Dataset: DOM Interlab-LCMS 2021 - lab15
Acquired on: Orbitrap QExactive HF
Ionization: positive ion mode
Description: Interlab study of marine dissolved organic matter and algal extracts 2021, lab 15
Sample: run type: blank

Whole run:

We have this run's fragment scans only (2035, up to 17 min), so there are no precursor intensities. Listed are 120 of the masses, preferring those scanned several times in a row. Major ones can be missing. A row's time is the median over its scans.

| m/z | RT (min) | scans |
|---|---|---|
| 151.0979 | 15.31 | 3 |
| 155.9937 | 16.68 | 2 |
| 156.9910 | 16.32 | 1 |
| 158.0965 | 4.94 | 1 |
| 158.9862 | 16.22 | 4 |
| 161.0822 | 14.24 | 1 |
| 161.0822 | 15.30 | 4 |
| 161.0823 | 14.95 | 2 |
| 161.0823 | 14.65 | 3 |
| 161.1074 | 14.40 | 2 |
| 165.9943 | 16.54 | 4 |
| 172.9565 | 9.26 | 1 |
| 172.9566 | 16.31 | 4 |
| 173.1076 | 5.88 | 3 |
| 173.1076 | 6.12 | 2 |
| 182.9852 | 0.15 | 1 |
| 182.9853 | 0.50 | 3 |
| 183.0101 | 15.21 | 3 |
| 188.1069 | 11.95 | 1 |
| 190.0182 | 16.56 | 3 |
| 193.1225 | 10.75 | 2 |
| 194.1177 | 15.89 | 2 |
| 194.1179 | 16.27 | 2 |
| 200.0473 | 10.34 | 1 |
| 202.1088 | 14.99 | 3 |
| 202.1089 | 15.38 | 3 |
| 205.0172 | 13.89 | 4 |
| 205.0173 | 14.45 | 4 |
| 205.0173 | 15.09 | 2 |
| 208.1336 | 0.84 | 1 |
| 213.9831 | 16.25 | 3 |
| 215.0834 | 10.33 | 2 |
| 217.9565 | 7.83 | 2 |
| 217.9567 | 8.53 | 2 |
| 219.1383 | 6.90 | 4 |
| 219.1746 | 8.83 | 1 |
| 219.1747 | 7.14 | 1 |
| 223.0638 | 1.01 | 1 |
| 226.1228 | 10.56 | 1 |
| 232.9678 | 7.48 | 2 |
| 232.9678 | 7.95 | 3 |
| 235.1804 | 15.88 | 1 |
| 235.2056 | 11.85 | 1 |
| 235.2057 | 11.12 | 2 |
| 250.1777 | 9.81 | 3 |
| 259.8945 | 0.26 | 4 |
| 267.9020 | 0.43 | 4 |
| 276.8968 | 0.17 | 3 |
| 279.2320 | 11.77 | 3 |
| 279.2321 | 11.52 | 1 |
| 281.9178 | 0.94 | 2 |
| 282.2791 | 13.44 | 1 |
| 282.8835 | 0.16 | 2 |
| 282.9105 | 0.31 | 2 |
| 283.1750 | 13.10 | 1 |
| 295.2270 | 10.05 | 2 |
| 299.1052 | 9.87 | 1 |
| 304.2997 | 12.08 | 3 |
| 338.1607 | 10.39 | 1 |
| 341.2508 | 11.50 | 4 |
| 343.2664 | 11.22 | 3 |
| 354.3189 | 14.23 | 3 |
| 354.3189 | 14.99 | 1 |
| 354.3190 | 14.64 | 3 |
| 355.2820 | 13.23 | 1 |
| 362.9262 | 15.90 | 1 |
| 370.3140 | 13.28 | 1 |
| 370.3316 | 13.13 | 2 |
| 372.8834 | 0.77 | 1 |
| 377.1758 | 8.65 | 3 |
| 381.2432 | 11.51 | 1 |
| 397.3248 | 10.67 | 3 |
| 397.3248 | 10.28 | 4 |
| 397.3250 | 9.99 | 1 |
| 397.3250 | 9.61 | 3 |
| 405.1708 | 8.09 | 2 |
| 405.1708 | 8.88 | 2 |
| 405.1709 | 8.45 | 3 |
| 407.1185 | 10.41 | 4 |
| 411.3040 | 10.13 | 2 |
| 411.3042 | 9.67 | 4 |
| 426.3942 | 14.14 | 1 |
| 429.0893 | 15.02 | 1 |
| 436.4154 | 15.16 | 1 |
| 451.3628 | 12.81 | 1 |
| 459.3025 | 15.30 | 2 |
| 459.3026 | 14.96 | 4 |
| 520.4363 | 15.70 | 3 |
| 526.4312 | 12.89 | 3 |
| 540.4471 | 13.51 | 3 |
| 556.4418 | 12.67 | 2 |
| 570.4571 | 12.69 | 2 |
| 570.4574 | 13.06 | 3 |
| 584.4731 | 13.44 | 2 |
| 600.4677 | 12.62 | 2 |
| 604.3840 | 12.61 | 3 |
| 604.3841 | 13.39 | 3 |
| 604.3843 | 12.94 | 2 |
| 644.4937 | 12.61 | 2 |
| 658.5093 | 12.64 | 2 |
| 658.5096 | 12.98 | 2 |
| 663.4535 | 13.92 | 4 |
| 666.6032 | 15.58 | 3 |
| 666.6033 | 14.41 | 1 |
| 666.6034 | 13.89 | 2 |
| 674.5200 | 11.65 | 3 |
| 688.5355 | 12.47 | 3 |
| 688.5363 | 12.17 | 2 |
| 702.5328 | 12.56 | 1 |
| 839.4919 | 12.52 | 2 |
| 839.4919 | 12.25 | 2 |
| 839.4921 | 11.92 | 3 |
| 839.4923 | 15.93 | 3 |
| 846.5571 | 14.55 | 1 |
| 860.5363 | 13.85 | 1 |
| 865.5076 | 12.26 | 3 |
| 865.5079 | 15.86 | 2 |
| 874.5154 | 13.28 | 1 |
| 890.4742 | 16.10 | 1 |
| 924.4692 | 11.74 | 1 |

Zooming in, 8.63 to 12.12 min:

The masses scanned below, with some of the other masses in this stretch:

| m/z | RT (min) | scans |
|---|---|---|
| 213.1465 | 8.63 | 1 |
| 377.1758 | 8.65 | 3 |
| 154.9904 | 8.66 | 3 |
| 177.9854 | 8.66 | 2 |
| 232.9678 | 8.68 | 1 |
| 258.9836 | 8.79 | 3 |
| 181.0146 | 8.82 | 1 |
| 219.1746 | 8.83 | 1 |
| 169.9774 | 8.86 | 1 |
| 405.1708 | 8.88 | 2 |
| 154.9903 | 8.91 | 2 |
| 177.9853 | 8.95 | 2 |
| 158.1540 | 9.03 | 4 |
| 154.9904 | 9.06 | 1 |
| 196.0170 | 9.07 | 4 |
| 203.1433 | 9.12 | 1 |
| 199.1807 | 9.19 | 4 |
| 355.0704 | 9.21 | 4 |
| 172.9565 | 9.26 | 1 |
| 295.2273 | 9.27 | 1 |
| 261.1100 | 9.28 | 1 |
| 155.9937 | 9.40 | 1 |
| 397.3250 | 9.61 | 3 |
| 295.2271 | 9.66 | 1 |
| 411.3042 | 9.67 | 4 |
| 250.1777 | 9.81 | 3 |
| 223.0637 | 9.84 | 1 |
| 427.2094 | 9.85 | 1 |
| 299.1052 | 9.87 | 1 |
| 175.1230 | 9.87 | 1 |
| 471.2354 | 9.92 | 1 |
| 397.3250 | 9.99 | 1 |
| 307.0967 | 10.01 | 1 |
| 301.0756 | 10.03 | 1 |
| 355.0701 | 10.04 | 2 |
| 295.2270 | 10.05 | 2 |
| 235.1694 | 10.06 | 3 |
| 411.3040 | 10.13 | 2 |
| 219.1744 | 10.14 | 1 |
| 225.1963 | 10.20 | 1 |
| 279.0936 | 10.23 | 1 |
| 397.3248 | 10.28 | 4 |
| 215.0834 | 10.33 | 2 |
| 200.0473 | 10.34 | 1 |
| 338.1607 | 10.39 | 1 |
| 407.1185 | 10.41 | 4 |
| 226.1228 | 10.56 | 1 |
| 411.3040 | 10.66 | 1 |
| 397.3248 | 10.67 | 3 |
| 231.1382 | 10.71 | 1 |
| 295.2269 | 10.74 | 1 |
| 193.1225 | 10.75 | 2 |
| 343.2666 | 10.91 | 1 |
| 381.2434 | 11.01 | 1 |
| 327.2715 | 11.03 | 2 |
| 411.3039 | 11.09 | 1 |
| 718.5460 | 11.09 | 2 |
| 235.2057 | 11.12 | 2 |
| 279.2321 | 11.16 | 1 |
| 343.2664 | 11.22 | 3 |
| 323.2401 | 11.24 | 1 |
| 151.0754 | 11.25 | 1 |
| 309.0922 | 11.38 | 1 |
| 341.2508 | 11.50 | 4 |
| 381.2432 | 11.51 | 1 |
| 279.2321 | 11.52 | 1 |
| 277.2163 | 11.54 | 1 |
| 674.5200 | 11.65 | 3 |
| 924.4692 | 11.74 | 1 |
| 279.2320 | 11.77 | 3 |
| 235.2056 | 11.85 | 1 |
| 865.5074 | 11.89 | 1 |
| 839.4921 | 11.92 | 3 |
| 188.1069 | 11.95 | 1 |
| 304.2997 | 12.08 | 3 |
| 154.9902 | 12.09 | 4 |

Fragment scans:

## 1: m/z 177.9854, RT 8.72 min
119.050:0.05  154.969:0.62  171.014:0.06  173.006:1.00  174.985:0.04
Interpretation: Likely inorganic or metal-containing ion.

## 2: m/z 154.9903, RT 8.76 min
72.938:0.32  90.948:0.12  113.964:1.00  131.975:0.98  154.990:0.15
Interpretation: Likely inorganic or metal-containing ion.

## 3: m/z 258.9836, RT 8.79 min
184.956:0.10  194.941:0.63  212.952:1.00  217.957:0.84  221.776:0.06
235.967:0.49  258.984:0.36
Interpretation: Likely inorganic or metal-containing ion.

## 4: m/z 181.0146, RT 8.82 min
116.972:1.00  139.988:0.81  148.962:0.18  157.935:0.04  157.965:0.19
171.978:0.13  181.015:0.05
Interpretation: Likely inorganic or metal-containing ion.

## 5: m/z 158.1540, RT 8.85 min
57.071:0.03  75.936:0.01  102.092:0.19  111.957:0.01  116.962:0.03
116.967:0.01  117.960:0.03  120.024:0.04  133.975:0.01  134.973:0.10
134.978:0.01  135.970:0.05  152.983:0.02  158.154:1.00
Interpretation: C9H20NO+; most likely C9H19NO as [M+H]+. No structure assigned.

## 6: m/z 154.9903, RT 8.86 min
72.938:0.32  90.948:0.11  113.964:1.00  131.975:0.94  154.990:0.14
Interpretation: Likely inorganic or metal-containing ion.

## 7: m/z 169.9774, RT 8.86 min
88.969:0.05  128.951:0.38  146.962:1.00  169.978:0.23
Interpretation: Likely inorganic or metal-containing ion.

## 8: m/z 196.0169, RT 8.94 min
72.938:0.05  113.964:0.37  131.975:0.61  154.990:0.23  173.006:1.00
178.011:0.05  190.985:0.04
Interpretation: Likely inorganic or metal-containing ion. A better scan would help confirm this.

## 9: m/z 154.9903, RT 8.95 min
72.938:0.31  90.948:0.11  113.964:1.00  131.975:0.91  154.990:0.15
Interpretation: Likely inorganic or metal-containing ion.

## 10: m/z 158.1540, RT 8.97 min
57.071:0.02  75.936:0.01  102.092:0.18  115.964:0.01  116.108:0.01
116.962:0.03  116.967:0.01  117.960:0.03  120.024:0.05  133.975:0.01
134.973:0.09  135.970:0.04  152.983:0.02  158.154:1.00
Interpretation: C9H20NO+; most likely C9H19NO as [M+H]+. No structure assigned.

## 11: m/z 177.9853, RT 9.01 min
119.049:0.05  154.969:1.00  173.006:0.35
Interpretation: Likely inorganic or metal-containing ion.

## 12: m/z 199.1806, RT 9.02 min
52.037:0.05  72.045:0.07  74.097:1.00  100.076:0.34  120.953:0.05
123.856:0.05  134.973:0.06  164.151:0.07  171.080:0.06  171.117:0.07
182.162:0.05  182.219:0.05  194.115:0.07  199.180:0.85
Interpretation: C11H23N2O+; most likely C11H22N2O as [M+H]+. No structure assigned. Class: Organic carbonic acids and derivatives. A better scan would help confirm this.
Structure candidates for C11H22N2O [M+H]+, most likely first:
3-cyclohexyl-1,1-diethylurea, CCN(CC)C(=O)NC1CCCCC1 (0.41)
something else (0.59)
Peak assignments:
72.045 C3H6NO+ (loss of C8H17N)
74.097 C4H12N+ (loss of C7H11NO)
100.076 C5H10NO+ (loss of C6H13N)
199.180 C11H23N2O+ (precursor)

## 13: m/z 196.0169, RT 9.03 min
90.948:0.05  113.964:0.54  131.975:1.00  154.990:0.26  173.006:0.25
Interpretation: Likely inorganic or metal-containing ion.

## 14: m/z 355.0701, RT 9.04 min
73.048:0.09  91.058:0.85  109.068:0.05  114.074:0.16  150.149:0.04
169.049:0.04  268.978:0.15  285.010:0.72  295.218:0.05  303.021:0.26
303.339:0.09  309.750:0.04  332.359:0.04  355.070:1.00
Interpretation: Likely siloxane background ion.

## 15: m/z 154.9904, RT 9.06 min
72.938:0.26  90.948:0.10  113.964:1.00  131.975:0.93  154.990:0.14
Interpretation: Likely inorganic or metal-containing ion.

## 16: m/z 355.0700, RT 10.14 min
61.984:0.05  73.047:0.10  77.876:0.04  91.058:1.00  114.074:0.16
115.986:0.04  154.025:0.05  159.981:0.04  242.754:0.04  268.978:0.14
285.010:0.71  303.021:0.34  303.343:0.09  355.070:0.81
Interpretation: Likely siloxane background ion.

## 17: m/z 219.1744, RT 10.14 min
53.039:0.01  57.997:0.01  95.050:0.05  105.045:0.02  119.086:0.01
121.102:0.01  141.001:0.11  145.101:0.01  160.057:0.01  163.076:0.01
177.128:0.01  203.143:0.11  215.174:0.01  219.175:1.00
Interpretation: C15H23O+; most likely C15H22O as [M+H]+. No structure assigned.
Peak assignments:
53.039 C4H5+ (loss of C11H18O)
95.050 C6H7O+ (loss of C9H16)
119.086 C9H11+ (loss of C6H12O)
121.102 C9H13+ (loss of C6H10O)
145.101 C11H13+ (loss of C4H10O)
177.128 C12H17O+ (loss of C3H6)
203.143 C14H19O+ (loss of CH4)
219.175 C15H23O+ (precursor)

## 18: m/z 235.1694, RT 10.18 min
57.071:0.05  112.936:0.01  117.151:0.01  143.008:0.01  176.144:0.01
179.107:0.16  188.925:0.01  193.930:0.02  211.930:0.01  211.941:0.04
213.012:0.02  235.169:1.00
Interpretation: [M+H]+ of C15H22O2; best candidate, uncertain: 3,5-Ditert-butyl-4-hydroxybenzaldehyde, CC(C)(C)c1cc(C=O)cc(C(C)(C)C)c1O.
Structure candidates for C15H22O2 [M+H]+, most likely first:
3,5-Ditert-butyl-4-hydroxybenzaldehyde, CC(C)(C)c1cc(C=O)cc(C(C)(C)C)c1O (0.53)
something else (0.47)
Peak assignments:
57.071 C4H9+ (loss of C11H14O2)
179.107 C11H15O2+ (loss of C4H8)
235.169 C15H23O2+ (precursor)

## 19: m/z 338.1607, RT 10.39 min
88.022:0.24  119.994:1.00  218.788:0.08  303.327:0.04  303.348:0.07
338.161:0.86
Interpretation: Ranked ion formulas (unconfirmed): C18H28NOS2+, score 0.61. The first would be C18H27NOS2 as [M+H]+. Assuming C18H28NOS2+: fragments: 119.994 C3H6NS2+, 88.022 C3H6NS+.

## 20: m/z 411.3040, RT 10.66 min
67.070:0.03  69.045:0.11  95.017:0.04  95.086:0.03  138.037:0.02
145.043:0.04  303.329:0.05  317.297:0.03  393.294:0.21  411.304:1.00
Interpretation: Ranked ion formulas (unconfirmed): C23H43N2O2S+, score 0.29. By mass alone: 95.086 C7H11+, 69.045 C3H5N2+.

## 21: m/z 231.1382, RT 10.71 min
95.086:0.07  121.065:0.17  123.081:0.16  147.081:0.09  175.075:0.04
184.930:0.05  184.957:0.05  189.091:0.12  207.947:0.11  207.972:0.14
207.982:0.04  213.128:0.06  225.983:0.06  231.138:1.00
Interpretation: Composition C15H19O2+; not identified further.

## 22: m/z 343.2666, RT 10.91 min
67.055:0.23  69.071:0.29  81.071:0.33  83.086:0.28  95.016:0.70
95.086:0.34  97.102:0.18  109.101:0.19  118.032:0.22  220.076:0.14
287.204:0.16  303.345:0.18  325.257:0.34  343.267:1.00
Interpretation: Ranked ion formulas (unconfirmed): C20H39O2S+, score 0.72. Assuming C20H39O2S+: fragments: 325.257 C20H37OS+, 109.101 C8H13+, 97.102 C7H13+, 95.086 C7H11+, 95.016 C2H7O2S+, 83.086 C6H11+, 81.071 C6H9+, 69.071 C5H9+, 67.055 C5H7+. Mass differences fit H2O to 325.257.

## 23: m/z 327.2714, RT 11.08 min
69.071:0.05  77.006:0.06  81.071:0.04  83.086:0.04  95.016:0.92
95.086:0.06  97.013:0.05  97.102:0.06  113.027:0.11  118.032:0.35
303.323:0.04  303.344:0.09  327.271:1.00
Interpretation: By mass alone: 97.102 C7H13+, 95.086 C7H11+.

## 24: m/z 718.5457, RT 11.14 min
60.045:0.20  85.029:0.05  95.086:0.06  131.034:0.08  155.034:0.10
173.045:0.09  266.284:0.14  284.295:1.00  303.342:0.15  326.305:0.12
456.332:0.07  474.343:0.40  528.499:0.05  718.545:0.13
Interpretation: Tentative composition C39H76NO10+.

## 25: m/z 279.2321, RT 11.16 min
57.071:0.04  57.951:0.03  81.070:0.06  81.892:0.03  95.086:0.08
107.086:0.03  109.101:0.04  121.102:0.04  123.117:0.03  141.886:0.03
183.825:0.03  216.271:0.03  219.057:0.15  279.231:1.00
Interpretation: By mass alone: 121.102 C9H13+, 109.101 C8H13+, 107.086 C8H11+, 95.086 C7H11+, 81.070 C6H9+, 57.071 C4H9+.

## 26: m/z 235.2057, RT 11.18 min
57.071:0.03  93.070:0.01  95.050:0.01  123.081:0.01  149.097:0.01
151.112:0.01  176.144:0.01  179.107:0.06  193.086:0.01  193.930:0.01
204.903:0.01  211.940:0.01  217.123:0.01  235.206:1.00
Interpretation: Tentative composition C16H27O+. The call may need more than this one scan.

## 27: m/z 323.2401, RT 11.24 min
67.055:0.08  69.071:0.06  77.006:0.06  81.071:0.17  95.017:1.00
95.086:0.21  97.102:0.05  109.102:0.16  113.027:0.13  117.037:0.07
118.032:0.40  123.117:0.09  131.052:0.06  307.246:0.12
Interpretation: By mass alone: 123.117 C9H15+, 109.102 C8H13+, 97.102 C7H13+, 95.086 C7H11+, 81.071 C6H9+, 69.071 C5H9+, 67.055 C5H7+.

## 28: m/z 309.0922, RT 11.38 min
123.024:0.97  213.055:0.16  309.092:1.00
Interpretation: C19H14FO3+; most likely C19H13FO3 as [M+H]+. No structure assigned.
Structure candidates for C19H13FO3 [M+H]+, most likely first:
(4-fluorophenyl)-[4-(4-hydroxyphenoxy)phenyl]methanone, O=C(c1ccc(F)cc1)c1ccc(Oc2ccc(O)cc2)cc1 (0.15)
(2-fluorophenyl)-[4-(4-hydroxyphenoxy)phenyl]methanone, O=C(c1ccc(Oc2ccc(O)cc2)cc1)c1ccccc1F (0.05)
something else (0.80)

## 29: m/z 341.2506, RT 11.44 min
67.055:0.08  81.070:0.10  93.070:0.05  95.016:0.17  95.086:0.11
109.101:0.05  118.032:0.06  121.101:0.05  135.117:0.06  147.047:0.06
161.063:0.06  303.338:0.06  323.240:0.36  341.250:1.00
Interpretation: By mass alone: 135.117 C10H15+, 121.101 C9H13+, 109.101 C8H13+, 95.086 C7H11+, 93.070 C7H9+, 81.070 C6H9+, 67.055 C5H7+.

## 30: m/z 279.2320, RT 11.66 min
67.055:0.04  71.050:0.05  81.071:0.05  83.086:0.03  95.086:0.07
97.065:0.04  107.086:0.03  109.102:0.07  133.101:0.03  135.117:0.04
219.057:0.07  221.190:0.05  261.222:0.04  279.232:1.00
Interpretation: Composition C18H31O2+; not identified further.
Peak assignments:
67.055 C5H7+
71.050 C4H7O+
81.071 C6H9+ (loss of C12H22O2)
83.086 C6H11+ (loss of C12H20O2)
95.086 C7H11+ (loss of C11H20O2)
97.065 C6H9O+ (loss of C12H22O)
107.086 C8H11+ (loss of C10H20O2)
109.102 C8H13+ (loss of C10H18O2)
133.101 C10H13+ (loss of C8H18O2)
135.117 C10H15+ (loss of C8H16O2)
261.222 C18H29O+ (loss of H2O)
279.232 C18H31O2+ (precursor)

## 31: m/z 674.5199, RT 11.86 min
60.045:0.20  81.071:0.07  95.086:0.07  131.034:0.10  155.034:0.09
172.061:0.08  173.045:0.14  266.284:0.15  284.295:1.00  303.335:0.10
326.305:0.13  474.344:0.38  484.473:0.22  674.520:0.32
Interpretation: Tentative composition C37H72NO9+.

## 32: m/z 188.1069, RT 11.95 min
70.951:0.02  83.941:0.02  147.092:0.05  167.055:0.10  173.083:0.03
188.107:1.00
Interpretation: By mass alone: 173.083 C9H9N4+, 147.092 C9H11N2+.

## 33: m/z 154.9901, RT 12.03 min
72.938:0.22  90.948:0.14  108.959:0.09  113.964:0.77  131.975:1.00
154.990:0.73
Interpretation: Likely inorganic or metal-containing ion.

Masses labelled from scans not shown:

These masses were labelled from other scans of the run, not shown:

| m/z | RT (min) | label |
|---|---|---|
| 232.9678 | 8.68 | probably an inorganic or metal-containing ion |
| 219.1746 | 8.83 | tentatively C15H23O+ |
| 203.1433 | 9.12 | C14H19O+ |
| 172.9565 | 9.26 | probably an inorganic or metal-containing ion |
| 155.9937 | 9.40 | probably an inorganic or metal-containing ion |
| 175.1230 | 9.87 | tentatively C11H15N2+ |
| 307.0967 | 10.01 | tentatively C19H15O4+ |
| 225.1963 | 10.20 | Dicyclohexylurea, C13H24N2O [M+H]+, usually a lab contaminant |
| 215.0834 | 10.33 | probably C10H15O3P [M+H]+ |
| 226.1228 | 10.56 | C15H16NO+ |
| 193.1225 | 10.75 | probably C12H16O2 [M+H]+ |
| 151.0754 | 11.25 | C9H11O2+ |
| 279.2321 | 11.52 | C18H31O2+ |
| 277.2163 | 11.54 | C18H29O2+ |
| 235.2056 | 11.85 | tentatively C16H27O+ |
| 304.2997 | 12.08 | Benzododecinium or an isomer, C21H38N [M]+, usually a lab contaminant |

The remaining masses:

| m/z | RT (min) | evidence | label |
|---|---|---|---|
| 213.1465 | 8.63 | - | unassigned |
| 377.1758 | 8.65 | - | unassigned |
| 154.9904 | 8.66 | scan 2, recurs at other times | probably an inorganic or metal-containing ion (perhaps background, or a peak's tail) |
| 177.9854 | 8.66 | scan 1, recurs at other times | probably an inorganic or metal-containing ion (perhaps background, or a peak's tail) |
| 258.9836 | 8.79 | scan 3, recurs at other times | probably an inorganic or metal-containing ion (perhaps background, or a peak's tail) |
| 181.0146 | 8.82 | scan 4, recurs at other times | probably an inorganic or metal-containing ion (perhaps background, or a peak's tail) |
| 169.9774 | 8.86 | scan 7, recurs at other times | probably an inorganic or metal-containing ion (perhaps background, or a peak's tail) |
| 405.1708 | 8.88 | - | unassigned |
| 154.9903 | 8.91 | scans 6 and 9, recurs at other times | probably an inorganic or metal-containing ion (perhaps background, or a peak's tail) |
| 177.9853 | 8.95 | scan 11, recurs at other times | probably an inorganic or metal-containing ion (perhaps background, or a peak's tail) |
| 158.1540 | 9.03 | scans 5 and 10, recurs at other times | probably C9H19NO [M+H]+ (perhaps background, or a peak's tail) |
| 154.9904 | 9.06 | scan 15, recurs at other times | probably an inorganic or metal-containing ion (perhaps background, or a peak's tail) |
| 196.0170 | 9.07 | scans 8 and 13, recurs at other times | probably an inorganic or metal-containing ion (perhaps background, or a peak's tail) |
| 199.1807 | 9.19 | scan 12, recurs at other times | probably C11H22N2O [M+H]+ (perhaps background, or a peak's tail) |
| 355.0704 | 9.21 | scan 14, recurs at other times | probably a siloxane background ion (perhaps background, or a peak's tail) |
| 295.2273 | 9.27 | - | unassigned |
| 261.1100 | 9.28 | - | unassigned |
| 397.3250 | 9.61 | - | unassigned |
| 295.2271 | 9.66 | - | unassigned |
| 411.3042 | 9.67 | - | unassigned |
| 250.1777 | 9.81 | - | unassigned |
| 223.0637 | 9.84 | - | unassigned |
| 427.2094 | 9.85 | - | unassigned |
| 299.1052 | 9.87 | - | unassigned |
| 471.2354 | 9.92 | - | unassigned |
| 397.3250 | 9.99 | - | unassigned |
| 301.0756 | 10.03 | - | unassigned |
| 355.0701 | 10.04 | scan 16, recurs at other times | probably a siloxane background ion (perhaps background, or a peak's tail) |
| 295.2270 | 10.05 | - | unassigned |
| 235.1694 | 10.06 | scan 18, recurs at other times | tentatively 3,5-Ditert-butyl-4-hydroxybenzaldehyde, C15H22O2 [M+H]+, usually a lab contaminant (perhaps background, or a peak's tail) |
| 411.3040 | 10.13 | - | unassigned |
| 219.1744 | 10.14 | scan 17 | probably C15H22O [M+H]+ |
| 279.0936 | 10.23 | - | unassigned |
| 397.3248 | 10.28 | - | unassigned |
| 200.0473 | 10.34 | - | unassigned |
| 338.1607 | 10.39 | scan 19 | unassigned |
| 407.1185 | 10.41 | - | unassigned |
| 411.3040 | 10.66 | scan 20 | unassigned |
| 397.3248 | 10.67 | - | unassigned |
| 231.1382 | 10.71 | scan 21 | probably C15H19O2+ |
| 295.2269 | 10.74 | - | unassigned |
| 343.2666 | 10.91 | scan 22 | unassigned |
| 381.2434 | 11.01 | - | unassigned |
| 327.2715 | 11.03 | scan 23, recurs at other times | unassigned (perhaps background, or a peak's tail) |
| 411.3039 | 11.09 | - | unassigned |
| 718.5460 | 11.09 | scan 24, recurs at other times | tentatively C39H76NO10+ (perhaps background, or a peak's tail) |
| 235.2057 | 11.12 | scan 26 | tentatively C16H27O+ |
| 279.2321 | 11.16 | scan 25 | unassigned |
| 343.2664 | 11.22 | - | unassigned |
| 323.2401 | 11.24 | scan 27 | unassigned |
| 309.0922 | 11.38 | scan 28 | probably C19H13FO3 [M+H]+ |
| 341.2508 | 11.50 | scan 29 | unassigned |
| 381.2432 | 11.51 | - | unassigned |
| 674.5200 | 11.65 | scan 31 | tentatively C37H72NO9+ |
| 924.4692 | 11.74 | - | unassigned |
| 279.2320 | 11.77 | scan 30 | C18H31O2+ |
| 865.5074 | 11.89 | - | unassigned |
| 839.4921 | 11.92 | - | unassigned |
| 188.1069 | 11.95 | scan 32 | unassigned |
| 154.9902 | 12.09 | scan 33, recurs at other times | probably an inorganic or metal-containing ion (perhaps background, or a peak's tail) |